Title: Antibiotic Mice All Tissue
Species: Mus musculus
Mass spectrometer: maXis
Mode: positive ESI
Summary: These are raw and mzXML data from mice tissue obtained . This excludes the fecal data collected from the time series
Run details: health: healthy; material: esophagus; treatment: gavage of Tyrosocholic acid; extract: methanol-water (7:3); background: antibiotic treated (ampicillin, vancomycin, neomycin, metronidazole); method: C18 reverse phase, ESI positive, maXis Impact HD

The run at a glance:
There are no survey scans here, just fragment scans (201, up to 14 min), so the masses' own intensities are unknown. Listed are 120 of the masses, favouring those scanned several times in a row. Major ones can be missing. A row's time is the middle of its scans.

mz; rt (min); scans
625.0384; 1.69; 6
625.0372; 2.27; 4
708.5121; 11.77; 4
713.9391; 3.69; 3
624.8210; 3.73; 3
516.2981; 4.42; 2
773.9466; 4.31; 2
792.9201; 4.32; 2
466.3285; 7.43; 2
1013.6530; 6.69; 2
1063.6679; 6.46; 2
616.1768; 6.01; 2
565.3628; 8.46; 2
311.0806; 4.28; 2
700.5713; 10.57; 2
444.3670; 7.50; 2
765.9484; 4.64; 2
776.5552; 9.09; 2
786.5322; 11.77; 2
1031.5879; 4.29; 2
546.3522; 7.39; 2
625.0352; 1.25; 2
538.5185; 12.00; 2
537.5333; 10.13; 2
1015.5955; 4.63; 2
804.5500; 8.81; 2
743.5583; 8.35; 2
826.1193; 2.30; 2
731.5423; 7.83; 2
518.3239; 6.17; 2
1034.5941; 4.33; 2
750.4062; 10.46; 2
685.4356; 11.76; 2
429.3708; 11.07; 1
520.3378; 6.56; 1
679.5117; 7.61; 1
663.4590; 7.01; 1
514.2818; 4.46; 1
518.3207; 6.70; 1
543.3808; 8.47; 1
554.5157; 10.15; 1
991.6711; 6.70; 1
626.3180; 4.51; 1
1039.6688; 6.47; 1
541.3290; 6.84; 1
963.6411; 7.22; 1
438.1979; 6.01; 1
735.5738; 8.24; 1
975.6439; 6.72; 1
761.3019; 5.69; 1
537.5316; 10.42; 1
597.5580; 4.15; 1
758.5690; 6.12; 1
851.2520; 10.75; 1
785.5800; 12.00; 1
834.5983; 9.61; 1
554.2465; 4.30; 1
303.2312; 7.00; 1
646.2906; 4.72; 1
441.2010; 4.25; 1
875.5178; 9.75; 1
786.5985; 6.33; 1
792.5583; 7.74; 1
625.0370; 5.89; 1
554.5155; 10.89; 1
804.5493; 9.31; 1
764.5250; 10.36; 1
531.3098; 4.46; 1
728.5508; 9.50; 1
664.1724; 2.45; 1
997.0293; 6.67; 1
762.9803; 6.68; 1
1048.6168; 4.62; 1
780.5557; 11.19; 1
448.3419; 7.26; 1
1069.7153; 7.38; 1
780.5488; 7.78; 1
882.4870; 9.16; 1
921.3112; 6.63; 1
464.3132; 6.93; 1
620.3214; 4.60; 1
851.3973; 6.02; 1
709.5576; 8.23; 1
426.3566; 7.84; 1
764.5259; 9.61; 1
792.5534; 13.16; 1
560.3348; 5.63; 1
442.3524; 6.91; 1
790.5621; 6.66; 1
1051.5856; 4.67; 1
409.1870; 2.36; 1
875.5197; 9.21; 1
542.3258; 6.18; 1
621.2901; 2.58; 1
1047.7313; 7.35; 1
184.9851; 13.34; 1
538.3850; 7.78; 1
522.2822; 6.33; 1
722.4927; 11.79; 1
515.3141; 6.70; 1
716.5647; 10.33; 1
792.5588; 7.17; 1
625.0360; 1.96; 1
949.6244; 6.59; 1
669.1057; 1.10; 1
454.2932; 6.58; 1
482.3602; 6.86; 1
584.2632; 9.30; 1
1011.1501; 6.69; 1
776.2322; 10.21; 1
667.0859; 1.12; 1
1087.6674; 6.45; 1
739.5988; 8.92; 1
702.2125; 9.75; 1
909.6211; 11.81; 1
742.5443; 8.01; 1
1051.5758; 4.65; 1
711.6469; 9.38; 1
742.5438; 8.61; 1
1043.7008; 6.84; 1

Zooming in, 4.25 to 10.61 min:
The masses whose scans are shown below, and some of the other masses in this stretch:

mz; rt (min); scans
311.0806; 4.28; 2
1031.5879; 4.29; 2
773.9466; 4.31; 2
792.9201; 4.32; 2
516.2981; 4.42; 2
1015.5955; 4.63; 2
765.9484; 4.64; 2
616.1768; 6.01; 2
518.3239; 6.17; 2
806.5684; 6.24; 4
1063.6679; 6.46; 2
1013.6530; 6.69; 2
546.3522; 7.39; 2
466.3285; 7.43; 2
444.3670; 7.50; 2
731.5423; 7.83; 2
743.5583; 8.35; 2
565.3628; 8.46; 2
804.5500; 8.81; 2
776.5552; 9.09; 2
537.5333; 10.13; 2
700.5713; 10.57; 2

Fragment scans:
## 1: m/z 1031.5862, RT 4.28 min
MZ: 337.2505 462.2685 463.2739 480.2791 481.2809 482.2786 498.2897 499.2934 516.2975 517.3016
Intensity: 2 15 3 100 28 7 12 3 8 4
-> Composition C52H91N2O14S2+; not identified further.
Peak formulas, by exact mass:
  482.2786 = C22H44NO8S+

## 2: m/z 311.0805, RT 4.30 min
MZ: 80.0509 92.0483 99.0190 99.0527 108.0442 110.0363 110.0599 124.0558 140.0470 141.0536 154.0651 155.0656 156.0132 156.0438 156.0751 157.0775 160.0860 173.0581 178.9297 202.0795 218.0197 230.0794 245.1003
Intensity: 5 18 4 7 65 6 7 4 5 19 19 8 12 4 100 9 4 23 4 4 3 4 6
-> Neutral formula C12H14N4O4S ([M+H]+); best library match Sulfadimethoxine, SMILES COc1cc(NS(=O)(=O)c2ccc(N)cc2)nc(OC)n1. The isomer Sulfadoxine (COc1ncnc(NS(=O)(=O)c2ccc(N)cc2)c1OC) fits about as well.
Peak formulas, by exact mass:
  156.0751 = C6H10N3O2+
  141.0536 = C7H9O3+
  110.0599 = C6H8NO+
  108.0442 = C6H6NO+
  92.0483 = C6H6N+

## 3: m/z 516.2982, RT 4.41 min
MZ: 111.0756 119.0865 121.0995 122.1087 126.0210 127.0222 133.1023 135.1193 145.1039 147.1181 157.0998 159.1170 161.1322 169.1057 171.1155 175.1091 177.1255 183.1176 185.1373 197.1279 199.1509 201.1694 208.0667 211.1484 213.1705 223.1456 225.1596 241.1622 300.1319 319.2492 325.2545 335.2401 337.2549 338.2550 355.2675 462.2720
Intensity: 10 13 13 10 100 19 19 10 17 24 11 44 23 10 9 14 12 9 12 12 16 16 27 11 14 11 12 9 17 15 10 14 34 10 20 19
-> [M+H]+ of C26H45NO7S. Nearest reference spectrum taurohyocholic acid, CC(CCC(=O)NCCS(=O)(=O)O)C1CCC2C3C(O)C(O)C4CC(O)CCC4(C)C3CCC12C; the fit is partial, so an isomer is as likely. The spectrum does not separate it from Taurocholic acid (CC(CCC(=O)NCCS(=O)(=O)O)C1CCC2C3C(O)CC4CC(O)CCC4(C)C3CC(O)C12C).
Peak formulas, by exact mass:
  338.2550 = C16H36NO6+
  241.1622 = C14H25OS+
  211.1484 = C16H19+
  199.1509 = C12H23S+
  177.1255 = C12H17O+
  171.1155 = C13H15+
  161.1322 = C12H17+
  159.1170 = C12H15+
  157.0998 = C12H13+
  145.1039 = C8H17S+
  126.0210 = C2H8NO3S+

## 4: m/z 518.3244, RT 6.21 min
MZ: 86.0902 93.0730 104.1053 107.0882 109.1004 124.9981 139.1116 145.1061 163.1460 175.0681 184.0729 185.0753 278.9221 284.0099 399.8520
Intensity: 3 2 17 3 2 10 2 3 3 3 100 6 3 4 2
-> Fragments are those of a lysophosphatidylcholine. Mass fits LPC 18:3, C26H48NO7P, as [M+H]+.

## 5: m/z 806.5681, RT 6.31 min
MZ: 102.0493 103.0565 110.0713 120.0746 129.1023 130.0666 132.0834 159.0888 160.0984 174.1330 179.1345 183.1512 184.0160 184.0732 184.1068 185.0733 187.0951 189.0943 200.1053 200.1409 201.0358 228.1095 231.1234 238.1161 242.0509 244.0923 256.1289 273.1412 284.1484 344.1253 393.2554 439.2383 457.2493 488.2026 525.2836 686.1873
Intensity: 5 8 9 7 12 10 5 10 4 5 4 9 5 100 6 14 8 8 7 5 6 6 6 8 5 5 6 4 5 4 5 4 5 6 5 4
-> Fragments are those of a phosphatidylcholine. Mass fits PC 38:6, C46H80NO8P, as [M+H]+.
Peak formulas, by exact mass:
  284.1484 = C14H22NO5+
  256.1289 = C9H23NO5P+
  244.0923 = C7H19NO6P+
  231.1234 = C11H19O5+
  187.0951 = C9H15O4+
  184.0160 = C7H7NO3P+

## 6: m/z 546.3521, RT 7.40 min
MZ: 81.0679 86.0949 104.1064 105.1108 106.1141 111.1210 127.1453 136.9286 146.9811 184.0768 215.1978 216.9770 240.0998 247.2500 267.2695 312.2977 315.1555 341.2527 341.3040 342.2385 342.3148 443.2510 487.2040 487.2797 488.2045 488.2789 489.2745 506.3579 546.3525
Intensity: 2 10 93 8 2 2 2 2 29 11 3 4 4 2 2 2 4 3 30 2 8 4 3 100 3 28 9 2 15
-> Lipid LPC 18:0 (C26H54NO7P, [M+Na]+), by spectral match.
Peak formulas, by exact mass:
  546.3525 = C26H54NNaO7P+ precursor
  487.2797 = C23H45NaO7P+
  341.3040 = C21H41O3+
  146.9811 = C2H5NaO4P+
  104.1064 = C5H14NO+
  86.0949 = C5H12N+

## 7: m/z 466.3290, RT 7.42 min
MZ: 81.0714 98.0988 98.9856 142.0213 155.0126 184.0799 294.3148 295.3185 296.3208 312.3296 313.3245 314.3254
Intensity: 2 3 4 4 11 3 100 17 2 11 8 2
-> C23H48NO6P, seen as [M+H]+: LPE O-18:1.
Peak formulas, by exact mass:
  294.3148 = C20H40N+

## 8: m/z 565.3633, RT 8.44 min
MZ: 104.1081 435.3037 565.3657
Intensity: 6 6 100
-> C29H54N2NaO5S+; most likely C29H54N2O5S as [M+Na]+. No structure assigned. This ion alone may not settle the call.

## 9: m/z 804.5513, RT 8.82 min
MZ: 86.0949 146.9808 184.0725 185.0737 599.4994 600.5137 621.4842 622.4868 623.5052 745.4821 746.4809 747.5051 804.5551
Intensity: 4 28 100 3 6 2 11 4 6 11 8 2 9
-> Lipid PC 38:7 (C46H78NO8P, [M+H]+); chains and positions are not fixed.
Peak formulas, by exact mass:
  804.5551 = C46H79NO8P+ precursor
  745.4821 = C43H70O8P+
  599.4994 = C39H67O4+
  86.0949 = C5H12N+

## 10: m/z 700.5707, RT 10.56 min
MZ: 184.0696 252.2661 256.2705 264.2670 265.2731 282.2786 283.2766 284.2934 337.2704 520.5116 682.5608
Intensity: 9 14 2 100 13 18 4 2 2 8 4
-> Lipid: HexCer 18:1;O2/16:0 (C40H77NO8, [M+H]+). Double-bond positions are not determined.
Peak formulas, by exact mass:
  282.2786 = C18H36NO+
  264.2670 = C18H34N+
  252.2661 = C17H34N+

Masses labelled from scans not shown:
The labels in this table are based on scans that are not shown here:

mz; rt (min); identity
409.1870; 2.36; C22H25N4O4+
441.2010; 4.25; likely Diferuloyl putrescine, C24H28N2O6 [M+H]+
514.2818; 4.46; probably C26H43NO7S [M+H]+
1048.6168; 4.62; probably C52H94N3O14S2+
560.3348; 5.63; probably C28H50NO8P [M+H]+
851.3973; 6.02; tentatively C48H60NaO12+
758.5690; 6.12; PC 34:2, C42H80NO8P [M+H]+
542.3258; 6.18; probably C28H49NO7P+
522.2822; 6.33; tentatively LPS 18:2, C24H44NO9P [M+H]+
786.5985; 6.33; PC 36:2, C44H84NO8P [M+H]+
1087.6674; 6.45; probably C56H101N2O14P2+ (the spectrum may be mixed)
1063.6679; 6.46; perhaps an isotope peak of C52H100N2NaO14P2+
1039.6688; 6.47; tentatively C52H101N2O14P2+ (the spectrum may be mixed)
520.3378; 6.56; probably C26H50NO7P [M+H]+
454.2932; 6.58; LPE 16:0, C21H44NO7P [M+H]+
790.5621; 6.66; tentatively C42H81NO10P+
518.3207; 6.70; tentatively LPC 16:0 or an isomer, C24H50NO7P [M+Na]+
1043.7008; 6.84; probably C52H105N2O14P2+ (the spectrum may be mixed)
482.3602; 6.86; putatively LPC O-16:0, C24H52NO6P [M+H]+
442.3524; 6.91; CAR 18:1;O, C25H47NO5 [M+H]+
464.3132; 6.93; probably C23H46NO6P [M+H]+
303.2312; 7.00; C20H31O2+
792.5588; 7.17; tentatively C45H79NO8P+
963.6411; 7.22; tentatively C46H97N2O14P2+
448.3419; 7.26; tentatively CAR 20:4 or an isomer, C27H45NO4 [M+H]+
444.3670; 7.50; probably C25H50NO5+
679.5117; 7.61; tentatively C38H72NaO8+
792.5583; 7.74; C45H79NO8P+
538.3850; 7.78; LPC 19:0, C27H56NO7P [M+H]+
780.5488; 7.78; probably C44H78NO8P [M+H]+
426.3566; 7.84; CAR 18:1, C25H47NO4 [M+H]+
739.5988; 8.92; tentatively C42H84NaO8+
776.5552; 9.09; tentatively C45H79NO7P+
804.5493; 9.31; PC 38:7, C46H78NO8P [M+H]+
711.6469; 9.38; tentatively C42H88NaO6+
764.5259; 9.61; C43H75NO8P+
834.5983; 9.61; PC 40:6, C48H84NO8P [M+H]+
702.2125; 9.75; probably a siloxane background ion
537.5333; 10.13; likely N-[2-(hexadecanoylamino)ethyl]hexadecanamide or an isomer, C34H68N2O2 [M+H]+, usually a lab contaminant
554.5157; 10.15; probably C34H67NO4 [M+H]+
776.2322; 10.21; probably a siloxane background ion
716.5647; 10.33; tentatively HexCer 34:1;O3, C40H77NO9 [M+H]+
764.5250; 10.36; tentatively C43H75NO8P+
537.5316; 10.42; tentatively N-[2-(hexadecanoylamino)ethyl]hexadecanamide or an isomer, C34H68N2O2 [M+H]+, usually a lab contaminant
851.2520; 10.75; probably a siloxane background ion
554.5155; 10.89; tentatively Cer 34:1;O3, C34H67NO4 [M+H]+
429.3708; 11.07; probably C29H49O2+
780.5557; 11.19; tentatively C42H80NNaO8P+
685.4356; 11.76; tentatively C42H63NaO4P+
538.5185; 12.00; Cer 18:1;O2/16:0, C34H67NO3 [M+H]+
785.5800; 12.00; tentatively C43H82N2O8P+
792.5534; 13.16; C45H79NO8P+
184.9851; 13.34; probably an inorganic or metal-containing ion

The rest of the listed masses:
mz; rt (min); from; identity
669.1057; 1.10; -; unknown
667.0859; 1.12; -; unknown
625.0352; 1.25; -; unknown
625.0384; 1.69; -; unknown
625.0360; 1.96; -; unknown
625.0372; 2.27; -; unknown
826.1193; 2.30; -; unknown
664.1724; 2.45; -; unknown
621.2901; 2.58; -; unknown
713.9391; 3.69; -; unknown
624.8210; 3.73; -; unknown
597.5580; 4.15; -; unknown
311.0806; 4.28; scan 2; putatively Sulfadimethoxine or an isomer, C12H14N4O4S [M+H]+, often an added standard
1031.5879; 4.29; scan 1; C52H91N2O14S2+
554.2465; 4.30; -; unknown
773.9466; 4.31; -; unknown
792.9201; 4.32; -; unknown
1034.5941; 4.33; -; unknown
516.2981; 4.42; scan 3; tentatively taurohyocholic acid or an isomer, C26H45NO7S [M+H]+
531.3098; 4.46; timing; probably [M+NH4]+ of the molecule that gives 514.2818 (C26H43NO7S)
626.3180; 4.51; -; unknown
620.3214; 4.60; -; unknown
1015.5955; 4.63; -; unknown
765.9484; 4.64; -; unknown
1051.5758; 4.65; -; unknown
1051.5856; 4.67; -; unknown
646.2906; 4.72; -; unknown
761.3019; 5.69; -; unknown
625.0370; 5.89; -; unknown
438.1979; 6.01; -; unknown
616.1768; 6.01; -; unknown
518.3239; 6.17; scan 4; LPC 18:3, C26H48NO7P [M+H]+
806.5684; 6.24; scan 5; PC 38:6, C46H80NO8P [M+H]+
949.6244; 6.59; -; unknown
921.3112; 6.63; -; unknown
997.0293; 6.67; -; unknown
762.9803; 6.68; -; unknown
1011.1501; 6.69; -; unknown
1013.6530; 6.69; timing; probably [2M+Na]+ of the molecule that gives 518.3207 (tentatively LPC 16:0 or an isomer)
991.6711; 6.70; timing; probably [2M+H]+ of the molecule that gives 518.3207 (tentatively LPC 16:0 or an isomer)
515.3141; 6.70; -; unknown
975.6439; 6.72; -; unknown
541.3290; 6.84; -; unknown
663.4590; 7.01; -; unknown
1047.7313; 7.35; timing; probably [2M+H]+ of the molecule that gives 546.3522 (putatively LPC 18:0)
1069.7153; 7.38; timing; probably [2M+Na]+ of the molecule that gives 546.3522 (putatively LPC 18:0)
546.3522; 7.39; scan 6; putatively LPC 18:0, C26H54NO7P [M+Na]+
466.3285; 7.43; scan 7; putatively LPE O-18:1, C23H48NO6P [M+H]+
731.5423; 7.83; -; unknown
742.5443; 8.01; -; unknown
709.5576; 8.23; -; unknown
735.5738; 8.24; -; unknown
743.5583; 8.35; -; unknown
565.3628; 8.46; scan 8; probably C29H54N2O5S [M+Na]+
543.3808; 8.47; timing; probably [M+H]+ of the molecule that gives 565.3628 (C29H54N2O5S)
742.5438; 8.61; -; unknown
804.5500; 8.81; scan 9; PC 38:7, C46H78NO8P [M+H]+
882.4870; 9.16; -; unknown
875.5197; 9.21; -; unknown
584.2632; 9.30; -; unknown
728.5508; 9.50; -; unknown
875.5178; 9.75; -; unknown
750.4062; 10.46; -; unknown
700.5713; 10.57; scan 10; HexCer 18:1;O2/16:0, C40H77NO8 [M+H]+
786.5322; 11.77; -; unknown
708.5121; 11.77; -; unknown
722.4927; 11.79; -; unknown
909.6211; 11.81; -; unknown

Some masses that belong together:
- At 4.46 min, 2 masses probably come from one molecule, C26H43NO7S: 514.2818 [M+H]+ and 531.3098 [M+NH4]+.
- At 6.70 min, 3 masses probably come from one molecule, tentatively LPC 16:0 or an isomer (C24H50NO7P): 518.3207 [M+Na]+, 991.6711 [2M+H]+ and 1013.6530 [2M+Na]+.
- At 7.39 min, 3 masses probably come from one molecule, putatively LPC 18:0 (C26H54NO7P): 546.3522 [M+Na]+, 1047.7313 [2M+H]+ and 1069.7153 [2M+Na]+.
- At 8.46 min, 2 masses probably come from one molecule, C29H54N2O5S: 565.3628 [M+Na]+ and 543.3808 [M+H]+.